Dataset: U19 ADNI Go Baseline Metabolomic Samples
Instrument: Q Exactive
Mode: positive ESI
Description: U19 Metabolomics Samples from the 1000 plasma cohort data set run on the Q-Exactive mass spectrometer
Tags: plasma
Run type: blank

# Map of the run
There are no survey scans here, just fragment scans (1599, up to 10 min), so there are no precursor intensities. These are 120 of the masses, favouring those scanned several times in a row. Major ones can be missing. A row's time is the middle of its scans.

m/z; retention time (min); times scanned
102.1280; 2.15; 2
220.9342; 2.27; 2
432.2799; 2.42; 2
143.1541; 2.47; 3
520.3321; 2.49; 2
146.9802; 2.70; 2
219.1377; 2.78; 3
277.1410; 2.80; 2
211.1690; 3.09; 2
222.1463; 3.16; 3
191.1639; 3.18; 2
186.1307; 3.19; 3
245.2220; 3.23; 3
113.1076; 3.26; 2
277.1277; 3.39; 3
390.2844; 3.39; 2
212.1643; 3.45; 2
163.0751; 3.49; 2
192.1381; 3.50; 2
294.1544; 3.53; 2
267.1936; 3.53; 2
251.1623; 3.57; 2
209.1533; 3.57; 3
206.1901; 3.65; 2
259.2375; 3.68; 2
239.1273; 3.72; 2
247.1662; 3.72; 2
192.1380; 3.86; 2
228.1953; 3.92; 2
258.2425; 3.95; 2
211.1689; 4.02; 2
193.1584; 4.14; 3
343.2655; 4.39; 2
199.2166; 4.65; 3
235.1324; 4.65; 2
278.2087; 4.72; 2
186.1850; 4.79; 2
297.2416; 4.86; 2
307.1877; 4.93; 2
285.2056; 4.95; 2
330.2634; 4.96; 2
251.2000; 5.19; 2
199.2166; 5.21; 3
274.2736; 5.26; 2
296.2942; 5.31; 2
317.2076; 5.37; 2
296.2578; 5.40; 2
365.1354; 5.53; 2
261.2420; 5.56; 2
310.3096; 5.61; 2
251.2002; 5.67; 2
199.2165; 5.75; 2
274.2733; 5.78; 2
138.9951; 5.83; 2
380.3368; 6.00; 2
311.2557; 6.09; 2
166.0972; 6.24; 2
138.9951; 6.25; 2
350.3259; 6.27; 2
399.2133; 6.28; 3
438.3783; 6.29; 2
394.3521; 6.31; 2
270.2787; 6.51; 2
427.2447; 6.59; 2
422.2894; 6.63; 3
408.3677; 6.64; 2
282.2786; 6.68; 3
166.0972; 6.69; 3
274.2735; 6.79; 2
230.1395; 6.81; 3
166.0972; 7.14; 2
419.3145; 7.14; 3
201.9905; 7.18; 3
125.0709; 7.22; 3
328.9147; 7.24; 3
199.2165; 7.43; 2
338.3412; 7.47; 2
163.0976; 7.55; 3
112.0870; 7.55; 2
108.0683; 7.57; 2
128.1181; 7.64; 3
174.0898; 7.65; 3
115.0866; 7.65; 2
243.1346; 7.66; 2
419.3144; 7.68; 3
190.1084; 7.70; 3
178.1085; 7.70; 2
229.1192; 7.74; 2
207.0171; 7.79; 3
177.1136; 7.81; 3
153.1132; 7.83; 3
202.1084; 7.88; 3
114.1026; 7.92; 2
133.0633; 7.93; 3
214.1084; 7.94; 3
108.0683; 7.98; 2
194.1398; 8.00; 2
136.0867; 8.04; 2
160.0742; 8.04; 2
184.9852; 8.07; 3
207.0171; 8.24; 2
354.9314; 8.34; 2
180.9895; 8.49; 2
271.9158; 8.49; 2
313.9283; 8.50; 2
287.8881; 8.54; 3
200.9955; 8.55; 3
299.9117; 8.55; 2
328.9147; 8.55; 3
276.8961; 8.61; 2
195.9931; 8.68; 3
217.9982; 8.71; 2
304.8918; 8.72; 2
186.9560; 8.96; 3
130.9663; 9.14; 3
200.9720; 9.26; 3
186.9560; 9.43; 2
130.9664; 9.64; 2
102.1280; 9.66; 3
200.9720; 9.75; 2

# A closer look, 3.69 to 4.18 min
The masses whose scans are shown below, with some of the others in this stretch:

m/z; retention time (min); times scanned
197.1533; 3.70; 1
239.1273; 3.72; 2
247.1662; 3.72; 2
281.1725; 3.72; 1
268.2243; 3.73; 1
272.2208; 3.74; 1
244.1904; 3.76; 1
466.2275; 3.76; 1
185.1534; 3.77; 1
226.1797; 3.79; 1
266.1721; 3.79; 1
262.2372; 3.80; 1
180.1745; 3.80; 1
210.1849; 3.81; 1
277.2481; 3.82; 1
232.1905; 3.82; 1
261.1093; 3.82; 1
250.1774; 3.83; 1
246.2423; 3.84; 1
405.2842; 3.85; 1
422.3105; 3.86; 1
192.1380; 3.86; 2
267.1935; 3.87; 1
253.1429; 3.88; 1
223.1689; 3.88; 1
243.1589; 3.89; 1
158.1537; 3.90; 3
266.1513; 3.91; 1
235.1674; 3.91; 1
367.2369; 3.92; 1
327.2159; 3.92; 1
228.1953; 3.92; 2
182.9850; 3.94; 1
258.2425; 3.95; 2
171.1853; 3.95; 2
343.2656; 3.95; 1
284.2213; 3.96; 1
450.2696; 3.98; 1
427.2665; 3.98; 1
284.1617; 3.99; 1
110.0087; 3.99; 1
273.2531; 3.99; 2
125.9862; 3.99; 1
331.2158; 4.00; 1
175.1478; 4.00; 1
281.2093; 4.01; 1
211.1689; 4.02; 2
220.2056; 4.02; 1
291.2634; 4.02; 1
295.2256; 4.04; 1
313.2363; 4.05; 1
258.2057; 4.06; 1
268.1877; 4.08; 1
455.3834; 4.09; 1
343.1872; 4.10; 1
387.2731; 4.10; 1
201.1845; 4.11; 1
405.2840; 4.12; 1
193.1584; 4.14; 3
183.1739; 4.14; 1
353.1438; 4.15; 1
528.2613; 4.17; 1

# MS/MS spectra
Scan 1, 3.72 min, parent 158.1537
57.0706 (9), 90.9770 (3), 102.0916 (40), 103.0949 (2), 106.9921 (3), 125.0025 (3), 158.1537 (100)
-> C9H20NO+; most likely C9H19NO as [M+H]+. No structure assigned. Estimated probability 0.95.
Peak assignments:
  57.0706 C4H9+
  102.0916 C5H12NO+ (loss of C4H8)
  158.1537 C9H20NO+ (precursor)

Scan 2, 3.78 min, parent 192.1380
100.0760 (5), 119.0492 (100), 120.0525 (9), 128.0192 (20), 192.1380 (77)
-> Ion formula C12H18NO+; adduct and structure open. Estimated probability 1.00.
Peak assignments:
  100.0760 C5H10NO+ (loss of C7H8)
  119.0492 C8H7O+ (loss of C4H11N)
  192.1380 C12H18NO+ (precursor)

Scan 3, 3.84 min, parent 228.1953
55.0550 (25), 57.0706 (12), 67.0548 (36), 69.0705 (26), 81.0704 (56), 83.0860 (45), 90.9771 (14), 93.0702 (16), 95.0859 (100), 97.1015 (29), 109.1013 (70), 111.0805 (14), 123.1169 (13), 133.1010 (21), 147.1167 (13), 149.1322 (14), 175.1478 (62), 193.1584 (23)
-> Ion formula C13H26NO2+; adduct and structure open. Estimated probability 1.00.
Peak assignments:
  55.0550 C4H7+
  57.0706 C4H9+
  67.0548 C5H7+
  69.0705 C5H9+
  81.0704 C6H9+
  83.0860 C6H11+
  93.0702 C7H9+
  95.0859 C7H11+
  97.1015 C7H13+
  109.1013 C8H13+
  111.0805 C7H11O+
  123.1169 C9H15+
  133.1010 C10H13+
  147.1167 C11H15+
  149.1322 C11H17+
  175.1478 C13H19+ (loss of 2 H2O + NH3)
  193.1584 C13H21O+ (loss of H2O + NH3)

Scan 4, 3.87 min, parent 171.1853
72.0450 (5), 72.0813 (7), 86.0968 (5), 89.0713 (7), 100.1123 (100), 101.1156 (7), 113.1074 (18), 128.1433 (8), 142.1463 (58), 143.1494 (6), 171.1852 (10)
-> C10H23N2+; most likely C10H22N2 as [M+H]+. No structure assigned. Estimated probability 0.89.
Possible structures for C10H22N2 [M+H]+ (probability):
  N,N,N',N'-tetraethylethene-1,2-diamine, CCN(C=CN(CC)CC)CC 0.17
  none of these 0.83
Peak assignments:
  72.0813 C4H10N+ (loss of C6H13N)
  86.0968 C5H12N+ (loss of C5H11N)
  100.1123 C6H14N+ (loss of C4H9N)
  113.1074 C6H13N2+ (loss of C4H10)
  128.1433 C8H18N+ (loss of C2H5N)
  171.1852 C10H23N2+ (precursor)

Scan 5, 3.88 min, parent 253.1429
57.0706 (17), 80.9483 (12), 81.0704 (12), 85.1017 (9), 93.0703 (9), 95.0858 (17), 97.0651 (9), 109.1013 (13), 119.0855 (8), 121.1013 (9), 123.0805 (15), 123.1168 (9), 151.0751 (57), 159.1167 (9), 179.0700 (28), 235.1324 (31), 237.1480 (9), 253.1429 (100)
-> C14H21O4+; most likely C14H20O4 as [M+H]+. No structure assigned. Estimated probability 0.87.
Peak assignments:
  57.0706 C4H9+
  81.0704 C6H9+
  85.1017 C6H13+
  93.0703 C7H9+
  95.0858 C7H11+
  97.0651 C6H9O+
  109.1013 C8H13+
  119.0855 C9H11+
  121.1013 C9H13+
  123.0805 C8H11O+
  123.1168 C9H15+
  151.0751 C9H11O2+
  159.1167 C12H15+ (loss of C2H6O4)
  179.0700 C10H11O3+ (loss of C4H10O)
  235.1324 C14H19O3+ (loss of H2O)
  253.1429 C14H21O4+ (precursor)

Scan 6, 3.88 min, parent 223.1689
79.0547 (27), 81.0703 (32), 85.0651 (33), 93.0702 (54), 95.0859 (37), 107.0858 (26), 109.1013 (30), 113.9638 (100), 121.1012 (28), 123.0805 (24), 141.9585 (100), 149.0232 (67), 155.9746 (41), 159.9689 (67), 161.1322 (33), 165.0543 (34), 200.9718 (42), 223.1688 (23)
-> C14H23O2+; most likely C14H22O2 as [M+H]+. No structure assigned. Estimated probability 0.73.
Peak assignments:
  79.0547 C6H7+
  81.0703 C6H9+
  85.0651 C5H9O+
  93.0702 C7H9+
  95.0859 C7H11+
  107.0858 C8H11+
  109.1013 C8H13+
  121.1012 C9H13+
  123.0805 C8H11O+
  161.1322 C12H17+ (loss of C2H6O2)
  223.1688 C14H23O2+ (precursor)

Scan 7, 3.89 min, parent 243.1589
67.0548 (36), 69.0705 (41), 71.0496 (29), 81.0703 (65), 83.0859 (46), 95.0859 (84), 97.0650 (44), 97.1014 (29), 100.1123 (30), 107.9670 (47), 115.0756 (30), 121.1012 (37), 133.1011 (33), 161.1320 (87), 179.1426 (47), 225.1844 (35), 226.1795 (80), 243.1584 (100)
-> A weak lead: FA 13:2;O2, C13H22O4, [M+H]+. Estimated probability 0.63.
Peak assignments:
  67.0548 C5H7+
  69.0705 C5H9+
  71.0496 C4H7O+
  81.0703 C6H9+
  83.0859 C6H11+
  95.0859 C7H11+
  97.0650 C6H9O+
  97.1014 C7H13+
  115.0756 C6H11O2+
  121.1012 C9H13+
  133.1011 C10H13+
  161.1320 C12H17+
  179.1426 C12H19O+ (loss of CH2O2 + H2O)
  243.1584 C13H23O4+ (precursor)

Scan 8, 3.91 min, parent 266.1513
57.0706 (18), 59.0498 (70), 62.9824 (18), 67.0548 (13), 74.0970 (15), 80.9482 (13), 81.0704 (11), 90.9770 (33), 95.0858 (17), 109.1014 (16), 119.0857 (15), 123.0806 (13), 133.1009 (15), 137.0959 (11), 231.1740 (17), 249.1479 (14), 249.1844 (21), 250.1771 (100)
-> Best ion formula, uncertain: C13H25KNO2+. Another ion of the same compound would help confirm this. Estimated probability 0.79.
Peak assignments:
  57.0706 C4H9+
  59.0498 C3H7O+
  67.0548 C5H7+
  74.0970 C4H12N+
  81.0704 C6H9+
  95.0858 C7H11+
  109.1014 C8H13+
  119.0857 C9H11+
  123.0806 C8H11O+
  133.1009 C10H13+
  137.0959 C9H13O+

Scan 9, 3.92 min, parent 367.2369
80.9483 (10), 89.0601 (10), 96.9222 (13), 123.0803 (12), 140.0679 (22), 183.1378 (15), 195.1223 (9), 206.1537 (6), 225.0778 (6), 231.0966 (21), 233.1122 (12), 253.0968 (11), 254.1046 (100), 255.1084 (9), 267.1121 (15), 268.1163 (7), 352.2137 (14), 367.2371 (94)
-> By mass alone: 123.0803 C8H11O+, 89.0601 C4H9O2+. Formula: undetermined. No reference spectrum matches.

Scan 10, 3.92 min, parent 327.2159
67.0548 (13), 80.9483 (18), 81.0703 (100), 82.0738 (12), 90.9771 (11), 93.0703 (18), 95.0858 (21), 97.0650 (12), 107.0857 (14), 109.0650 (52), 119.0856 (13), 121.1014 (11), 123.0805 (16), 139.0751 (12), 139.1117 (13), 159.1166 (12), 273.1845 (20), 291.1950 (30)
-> Ion formula C18H31O5+; adduct and structure open. Estimated probability 0.99.
Peak assignments:
  67.0548 C5H7+
  81.0703 C6H9+
  93.0703 C7H9+
  95.0858 C7H11+
  97.0650 C6H9O+
  107.0857 C8H11+
  109.0650 C7H9O+
  119.0856 C9H11+
  121.1014 C9H13+
  123.0805 C8H11O+
  139.0751 C8H11O2+
  139.1117 C9H15O+
  159.1166 C12H15+
  273.1845 C18H25O2+ (loss of 3 H2O)

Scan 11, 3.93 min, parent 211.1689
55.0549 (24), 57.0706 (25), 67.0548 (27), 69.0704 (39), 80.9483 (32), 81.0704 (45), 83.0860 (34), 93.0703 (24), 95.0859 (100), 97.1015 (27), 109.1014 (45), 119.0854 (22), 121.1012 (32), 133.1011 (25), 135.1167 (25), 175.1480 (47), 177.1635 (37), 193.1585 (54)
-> Ion formula C13H23O2+; adduct and structure open. Estimated probability 1.00.
Peak assignments:
  55.0549 C4H7+
  57.0706 C4H9+
  67.0548 C5H7+
  69.0704 C5H9+
  81.0704 C6H9+
  83.0860 C6H11+
  93.0703 C7H9+
  95.0859 C7H11+
  97.1015 C7H13+
  109.1014 C8H13+
  121.1012 C9H13+ (loss of C4H10O2)
  133.1011 C10H13+
  135.1167 C10H15+ (loss of C3H8O2)
  175.1480 C13H19+ (loss of 2 H2O)
  193.1585 C13H21O+ (loss of H2O)

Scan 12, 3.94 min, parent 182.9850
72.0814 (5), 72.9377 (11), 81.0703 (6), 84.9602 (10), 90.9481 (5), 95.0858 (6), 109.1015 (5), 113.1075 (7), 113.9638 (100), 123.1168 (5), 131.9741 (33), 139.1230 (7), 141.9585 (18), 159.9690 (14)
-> Likely inorganic or metal-containing ion. Estimated probability 0.80.

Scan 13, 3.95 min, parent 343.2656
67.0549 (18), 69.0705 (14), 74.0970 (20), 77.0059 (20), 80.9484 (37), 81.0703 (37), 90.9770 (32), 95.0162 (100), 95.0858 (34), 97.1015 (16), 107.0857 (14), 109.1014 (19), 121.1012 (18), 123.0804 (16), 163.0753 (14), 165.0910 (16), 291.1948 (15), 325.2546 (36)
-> By mass alone: 123.0804 C8H11O+, 121.1012 C9H13+, 109.1014 C8H13+, 107.0857 C8H11+, 97.1015 C7H13+, 95.0858 C7H11+, 81.0703 C6H9+, 74.0970 C4H12N+. Formula: undetermined. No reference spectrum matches.

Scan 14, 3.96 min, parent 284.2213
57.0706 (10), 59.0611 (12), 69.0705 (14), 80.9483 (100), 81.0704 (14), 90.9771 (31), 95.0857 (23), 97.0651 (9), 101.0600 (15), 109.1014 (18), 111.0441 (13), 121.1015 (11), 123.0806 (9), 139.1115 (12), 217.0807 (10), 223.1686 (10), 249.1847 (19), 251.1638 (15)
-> Best ion formula, uncertain: C16H30NO3+. Much of the strong signal is not assigned to this ion.

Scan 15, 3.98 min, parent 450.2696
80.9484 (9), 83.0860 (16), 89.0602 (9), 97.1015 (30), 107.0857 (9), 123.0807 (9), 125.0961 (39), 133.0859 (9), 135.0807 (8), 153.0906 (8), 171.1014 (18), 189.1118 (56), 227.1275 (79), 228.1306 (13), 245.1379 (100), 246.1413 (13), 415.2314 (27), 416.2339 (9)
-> Best ion formula, uncertain: C21H40NO9+.
Peak assignments:
  83.0860 C6H11+
  89.0602 C4H9O2+
  97.1015 C7H13+
  107.0857 C8H11+
  123.0807 C8H11O+
  125.0961 C8H13O+
  133.0859 C6H13O3+
  135.0807 C9H11O+
  153.0906 C9H13O2+
  171.1014 C9H15O3+
  189.1118 C9H17O4+
  227.1275 C12H19O4+
  245.1379 C12H21O5+

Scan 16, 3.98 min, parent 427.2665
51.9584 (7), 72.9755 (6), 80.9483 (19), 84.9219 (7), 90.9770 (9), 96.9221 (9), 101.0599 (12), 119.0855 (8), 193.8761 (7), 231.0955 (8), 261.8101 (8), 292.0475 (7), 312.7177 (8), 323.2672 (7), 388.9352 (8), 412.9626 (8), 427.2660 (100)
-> Best ion formula, uncertain: C21H40NaO7+. Another ion of the same compound would help confirm this.

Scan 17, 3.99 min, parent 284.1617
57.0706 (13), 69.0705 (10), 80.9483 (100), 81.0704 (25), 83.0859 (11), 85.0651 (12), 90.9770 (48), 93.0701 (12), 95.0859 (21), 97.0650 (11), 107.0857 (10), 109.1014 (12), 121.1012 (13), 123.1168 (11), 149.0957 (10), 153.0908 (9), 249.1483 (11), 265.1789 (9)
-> By mass alone: 123.1168 C9H15+, 121.1012 C9H13+, 109.1014 C8H13+, 107.0857 C8H11+, 97.0650 C6H9O+, 95.0859 C7H11+, 93.0701 C7H9+, 85.0651 C5H9O+, 83.0859 C6H11+, 81.0704 C6H9+, 69.0705 C5H9+. Formula: undetermined. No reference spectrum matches.

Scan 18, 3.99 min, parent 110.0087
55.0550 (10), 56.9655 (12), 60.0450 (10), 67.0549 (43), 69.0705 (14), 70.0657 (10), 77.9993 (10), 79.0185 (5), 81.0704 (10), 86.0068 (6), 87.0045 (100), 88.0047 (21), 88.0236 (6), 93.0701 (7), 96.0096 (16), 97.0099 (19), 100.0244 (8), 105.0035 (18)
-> Reads as magnesium adduct ion (MgC3H4NO2+). Estimated probability 0.94.

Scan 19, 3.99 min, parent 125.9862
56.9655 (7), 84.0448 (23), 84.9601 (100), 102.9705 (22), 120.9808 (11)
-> Reads as calcium adduct ion (CaC3H4NO2+). Estimated probability 0.65.

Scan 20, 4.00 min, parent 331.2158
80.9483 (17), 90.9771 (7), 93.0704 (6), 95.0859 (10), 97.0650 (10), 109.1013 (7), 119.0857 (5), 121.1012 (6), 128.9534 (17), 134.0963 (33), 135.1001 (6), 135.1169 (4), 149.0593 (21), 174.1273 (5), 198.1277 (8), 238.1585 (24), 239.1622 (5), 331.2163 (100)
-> By mass alone: 135.1169 C10H15+, 134.0963 C9H12N+, 121.1012 C9H13+, 119.0857 C9H11+, 109.1013 C8H13+, 97.0650 C6H9O+, 95.0859 C7H11+, 93.0704 C7H9+. Formula: undetermined. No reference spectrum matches.

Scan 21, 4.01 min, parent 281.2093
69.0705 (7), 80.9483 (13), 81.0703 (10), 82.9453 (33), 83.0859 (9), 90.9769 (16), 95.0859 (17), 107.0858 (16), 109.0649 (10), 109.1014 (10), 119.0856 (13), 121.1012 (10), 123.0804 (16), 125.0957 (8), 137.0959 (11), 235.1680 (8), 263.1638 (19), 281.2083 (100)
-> Precursor loses C2H6O to 235.1680. By mass alone: 137.0959 C9H13O+, 123.0804 C8H11O+, 121.1012 C9H13+, 119.0856 C9H11+, 83.0859 C6H11+, 81.0703 C6H9+, 69.0705 C5H9+. Formula: undetermined. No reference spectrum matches.

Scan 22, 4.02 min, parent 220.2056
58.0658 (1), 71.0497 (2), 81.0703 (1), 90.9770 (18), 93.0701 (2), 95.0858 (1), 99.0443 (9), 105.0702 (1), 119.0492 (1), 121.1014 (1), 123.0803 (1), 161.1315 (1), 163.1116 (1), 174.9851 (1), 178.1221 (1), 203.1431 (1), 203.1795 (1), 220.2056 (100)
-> Best ion formula, uncertain: C15H26N+.

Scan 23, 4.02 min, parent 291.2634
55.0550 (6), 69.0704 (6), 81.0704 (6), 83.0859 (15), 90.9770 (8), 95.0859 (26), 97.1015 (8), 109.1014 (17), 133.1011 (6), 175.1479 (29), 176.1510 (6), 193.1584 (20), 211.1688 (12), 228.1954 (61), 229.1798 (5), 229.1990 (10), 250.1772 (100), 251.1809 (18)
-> By mass alone: 83.0859 C6H11+, 81.0704 C6H9+, 69.0704 C5H9+. Formula: undetermined. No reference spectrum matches.

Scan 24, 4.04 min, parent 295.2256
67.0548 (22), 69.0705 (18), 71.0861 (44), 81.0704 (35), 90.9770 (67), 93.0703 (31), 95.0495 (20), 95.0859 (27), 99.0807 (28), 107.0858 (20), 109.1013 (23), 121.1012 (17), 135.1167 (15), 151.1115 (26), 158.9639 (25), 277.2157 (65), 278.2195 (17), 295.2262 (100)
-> Ion formula C18H31O3+; adduct and structure open. Estimated probability 1.00.
Peak assignments:
  67.0548 C5H7+
  69.0705 C5H9+
  71.0861 C5H11+
  81.0704 C6H9+
  93.0703 C7H9+
  95.0495 C6H7O+
  95.0859 C7H11+
  99.0807 C6H11O+
  107.0858 C8H11+
  109.1013 C8H13+
  121.1012 C9H13+
  135.1167 C10H15+
  151.1115 C10H15O+
  277.2157 C18H29O2+ (loss of H2O)
  295.2262 C18H31O3+ (precursor)

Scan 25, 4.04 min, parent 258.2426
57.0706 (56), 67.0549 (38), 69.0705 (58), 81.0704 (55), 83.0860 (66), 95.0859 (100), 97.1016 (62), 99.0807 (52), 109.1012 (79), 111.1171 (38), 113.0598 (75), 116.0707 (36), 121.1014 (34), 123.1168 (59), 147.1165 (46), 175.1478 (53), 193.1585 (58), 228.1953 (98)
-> Ion formula C15H32NO2+; adduct and structure open. Estimated probability 0.98.
Peak assignments:
  57.0706 C4H9+
  67.0549 C5H7+
  69.0705 C5H9+
  81.0704 C6H9+
  83.0860 C6H11+
  95.0859 C7H11+
  97.1016 C7H13+
  99.0807 C6H11O+
  109.1012 C8H13+
  111.1171 C8H15+
  113.0598 C6H9O2+
  121.1014 C9H13+
  123.1168 C9H15+
  228.1953 C13H26NO2+ (loss of C2H6)

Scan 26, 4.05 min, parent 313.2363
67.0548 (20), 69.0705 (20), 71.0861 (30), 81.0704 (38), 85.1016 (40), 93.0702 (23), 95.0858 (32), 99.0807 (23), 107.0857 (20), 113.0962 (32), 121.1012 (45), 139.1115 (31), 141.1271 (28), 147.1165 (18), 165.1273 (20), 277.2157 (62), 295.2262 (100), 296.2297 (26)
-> Ion formula C18H33O4+; adduct and structure open. Estimated probability 1.00.
Peak assignments:
  67.0548 C5H7+
  69.0705 C5H9+
  71.0861 C5H11+
  81.0704 C6H9+
  85.1016 C6H13+
  93.0702 C7H9+
  95.0858 C7H11+
  99.0807 C6H11O+
  107.0857 C8H11+
  113.0962 C7H13O+
  121.1012 C9H13+
  139.1115 C9H15O+
  141.1271 C9H17O+
  147.1165 C11H15+
  165.1273 C11H17O+

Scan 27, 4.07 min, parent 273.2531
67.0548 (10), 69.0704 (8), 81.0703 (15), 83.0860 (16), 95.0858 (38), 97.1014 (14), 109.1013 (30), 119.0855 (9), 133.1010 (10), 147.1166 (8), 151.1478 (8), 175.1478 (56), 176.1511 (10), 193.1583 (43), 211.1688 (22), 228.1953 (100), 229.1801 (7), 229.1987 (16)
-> Precursor loses C2H7N to 228.1953. By mass alone: 97.1014 C7H13+, 83.0860 C6H11+, 69.0704 C5H9+, 67.0548 C5H7+. Formula: undetermined. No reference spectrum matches.

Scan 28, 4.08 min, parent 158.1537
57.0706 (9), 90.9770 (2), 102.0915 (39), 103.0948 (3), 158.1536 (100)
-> C9H20NO+; most likely C9H19NO as [M+H]+. No structure assigned. Estimated probability 0.97.
Peak assignments:
  57.0706 C4H9+
  102.0915 C5H12NO+ (loss of C4H8)
  158.1536 C9H20NO+ (precursor)

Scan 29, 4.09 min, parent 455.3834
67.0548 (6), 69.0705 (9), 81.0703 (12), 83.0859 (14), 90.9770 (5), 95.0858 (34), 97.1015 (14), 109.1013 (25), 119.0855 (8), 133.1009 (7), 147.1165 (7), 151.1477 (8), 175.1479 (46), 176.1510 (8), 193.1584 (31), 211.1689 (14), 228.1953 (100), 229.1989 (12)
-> Best ion formula, uncertain: C26H51N2O4+. Estimated probability 0.61.
Peak assignments:
  67.0548 C5H7+
  69.0705 C5H9+
  81.0703 C6H9+
  83.0859 C6H11+
  95.0858 C7H11+
  97.1015 C7H13+
  109.1013 C8H13+
  119.0855 C9H11+
  133.1009 C10H13+
  147.1165 C11H15+
  151.1477 C11H19+
  175.1479 C13H19+
  193.1584 C13H21O+
  211.1689 C13H23O2+
  228.1953 C13H26NO2+

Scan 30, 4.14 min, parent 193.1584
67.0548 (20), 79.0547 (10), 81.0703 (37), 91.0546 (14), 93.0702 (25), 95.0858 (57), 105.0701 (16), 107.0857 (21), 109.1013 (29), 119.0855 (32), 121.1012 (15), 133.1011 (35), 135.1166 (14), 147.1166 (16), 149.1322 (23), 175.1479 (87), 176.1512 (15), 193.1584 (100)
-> Level 3: related to the [M+H-2H2O]+ ion of 12-Hydroxy lauric acid, O=C(O)CCCCCCCCCCCO, with +C (+12.0000 Da). Ion formula C13H21O+. Treat the relationship as a lead only.
Peak assignments:
  67.0548 C5H7+
  79.0547 C6H7+
  81.0703 C6H9+
  91.0546 C7H7+
  93.0702 C7H9+
  95.0858 C7H11+ (loss of C6H10O)
  105.0701 C8H9+ (loss of C5H12O)
  107.0857 C8H11+ (loss of C5H10O)
  109.1013 C8H13+ (loss of C5H8O)
  119.0855 C9H11+ (loss of C4H10O)
  121.1012 C9H13+ (loss of C4H8O)
  133.1011 C10H13+ (loss of C3H8O)
  135.1166 C10H15+ (loss of C3H6O)
  147.1166 C11H15+ (loss of C2H6O)
  149.1322 C11H17+ (loss of C2H4O)
  175.1479 C13H19+ (loss of H2O)
  193.1584 C13H21O+ (precursor)

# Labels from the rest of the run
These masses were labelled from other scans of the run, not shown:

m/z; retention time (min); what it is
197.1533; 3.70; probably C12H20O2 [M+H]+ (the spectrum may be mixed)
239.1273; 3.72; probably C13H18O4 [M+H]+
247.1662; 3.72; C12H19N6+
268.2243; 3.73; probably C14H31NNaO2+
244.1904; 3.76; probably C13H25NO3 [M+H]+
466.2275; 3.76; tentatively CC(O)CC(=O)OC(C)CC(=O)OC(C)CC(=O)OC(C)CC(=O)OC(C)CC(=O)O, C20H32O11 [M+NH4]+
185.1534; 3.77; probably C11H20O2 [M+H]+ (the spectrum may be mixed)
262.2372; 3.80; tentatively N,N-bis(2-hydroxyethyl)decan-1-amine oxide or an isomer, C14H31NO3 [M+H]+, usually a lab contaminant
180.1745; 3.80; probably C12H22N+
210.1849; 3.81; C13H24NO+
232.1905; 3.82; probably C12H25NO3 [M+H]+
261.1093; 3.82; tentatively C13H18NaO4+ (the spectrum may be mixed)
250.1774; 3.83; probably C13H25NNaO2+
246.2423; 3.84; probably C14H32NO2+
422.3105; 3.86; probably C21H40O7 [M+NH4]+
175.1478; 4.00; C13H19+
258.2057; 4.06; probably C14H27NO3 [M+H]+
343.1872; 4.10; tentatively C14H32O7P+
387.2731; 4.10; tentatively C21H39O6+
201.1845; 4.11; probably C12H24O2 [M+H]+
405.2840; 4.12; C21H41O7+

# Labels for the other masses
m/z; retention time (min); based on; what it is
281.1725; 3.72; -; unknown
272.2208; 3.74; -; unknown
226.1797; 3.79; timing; probably [M+H-H2O]+ of the molecule that gives 244.1904 (C13H25NO3)
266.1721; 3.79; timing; probably [M+Na]+ of the molecule that gives 244.1904 (C13H25NO3)
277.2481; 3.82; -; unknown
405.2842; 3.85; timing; probably [M+H]+ of the molecule that gives 422.3105 (C21H40O7)
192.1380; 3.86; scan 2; C12H18NO+
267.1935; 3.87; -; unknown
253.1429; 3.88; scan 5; probably C14H20O4 [M+H]+
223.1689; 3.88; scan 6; probably C14H22O2 [M+H]+
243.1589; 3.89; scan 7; tentatively FA 13:2;O2, C13H22O4 [M+H]+
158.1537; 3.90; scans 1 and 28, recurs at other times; probably C9H19NO [M+H]+ (perhaps background, or a peak's tail)
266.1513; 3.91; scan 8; tentatively C13H25KNO2+
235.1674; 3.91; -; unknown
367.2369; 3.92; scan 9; unknown
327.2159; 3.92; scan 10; C18H31O5+
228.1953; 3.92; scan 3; C13H26NO2+
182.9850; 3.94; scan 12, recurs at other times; probably an inorganic or metal-containing ion (perhaps background, or a peak's tail)
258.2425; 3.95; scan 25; C15H32NO2+
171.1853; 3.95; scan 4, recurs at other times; probably C10H22N2 [M+H]+ (perhaps background, or a peak's tail)
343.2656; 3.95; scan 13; unknown
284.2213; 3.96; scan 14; tentatively C16H30NO3+ (the spectrum may be mixed)
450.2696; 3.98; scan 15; tentatively C21H40NO9+
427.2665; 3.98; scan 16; tentatively C21H40NaO7+
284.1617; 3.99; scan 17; unknown
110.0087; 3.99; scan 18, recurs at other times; probably a magnesium adduct ion (perhaps background, or a peak's tail)
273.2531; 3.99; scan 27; unknown
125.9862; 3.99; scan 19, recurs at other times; probably a calcium adduct ion (perhaps background, or a peak's tail)
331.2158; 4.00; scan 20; unknown
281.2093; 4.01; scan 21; unknown
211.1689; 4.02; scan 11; C13H23O2+
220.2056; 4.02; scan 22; tentatively C15H26N+
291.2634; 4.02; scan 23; unknown
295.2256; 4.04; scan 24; C18H31O3+
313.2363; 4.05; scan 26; C18H33O4+
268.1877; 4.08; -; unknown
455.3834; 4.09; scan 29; tentatively C26H51N2O4+
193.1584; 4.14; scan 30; C13H21O+
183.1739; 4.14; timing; probably [M+H-H2O]+ of the molecule that gives 201.1845 (C12H24O2)
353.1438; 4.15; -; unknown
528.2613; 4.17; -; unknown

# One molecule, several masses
- At 3.76 min, 3 masses probably come from one molecule, C13H25NO3: 244.1904 [M+H]+, 266.1721 [M+Na]+ and 226.1797 [M+H-H2O]+.
- At 3.86 min, 2 masses probably come from one molecule, C21H40O7: 422.3105 [M+NH4]+ and 405.2842 [M+H]+.
- At 4.11 min, 2 masses probably come from one molecule, C12H24O2: 201.1845 [M+H]+ and 183.1739 [M+H-H2O]+.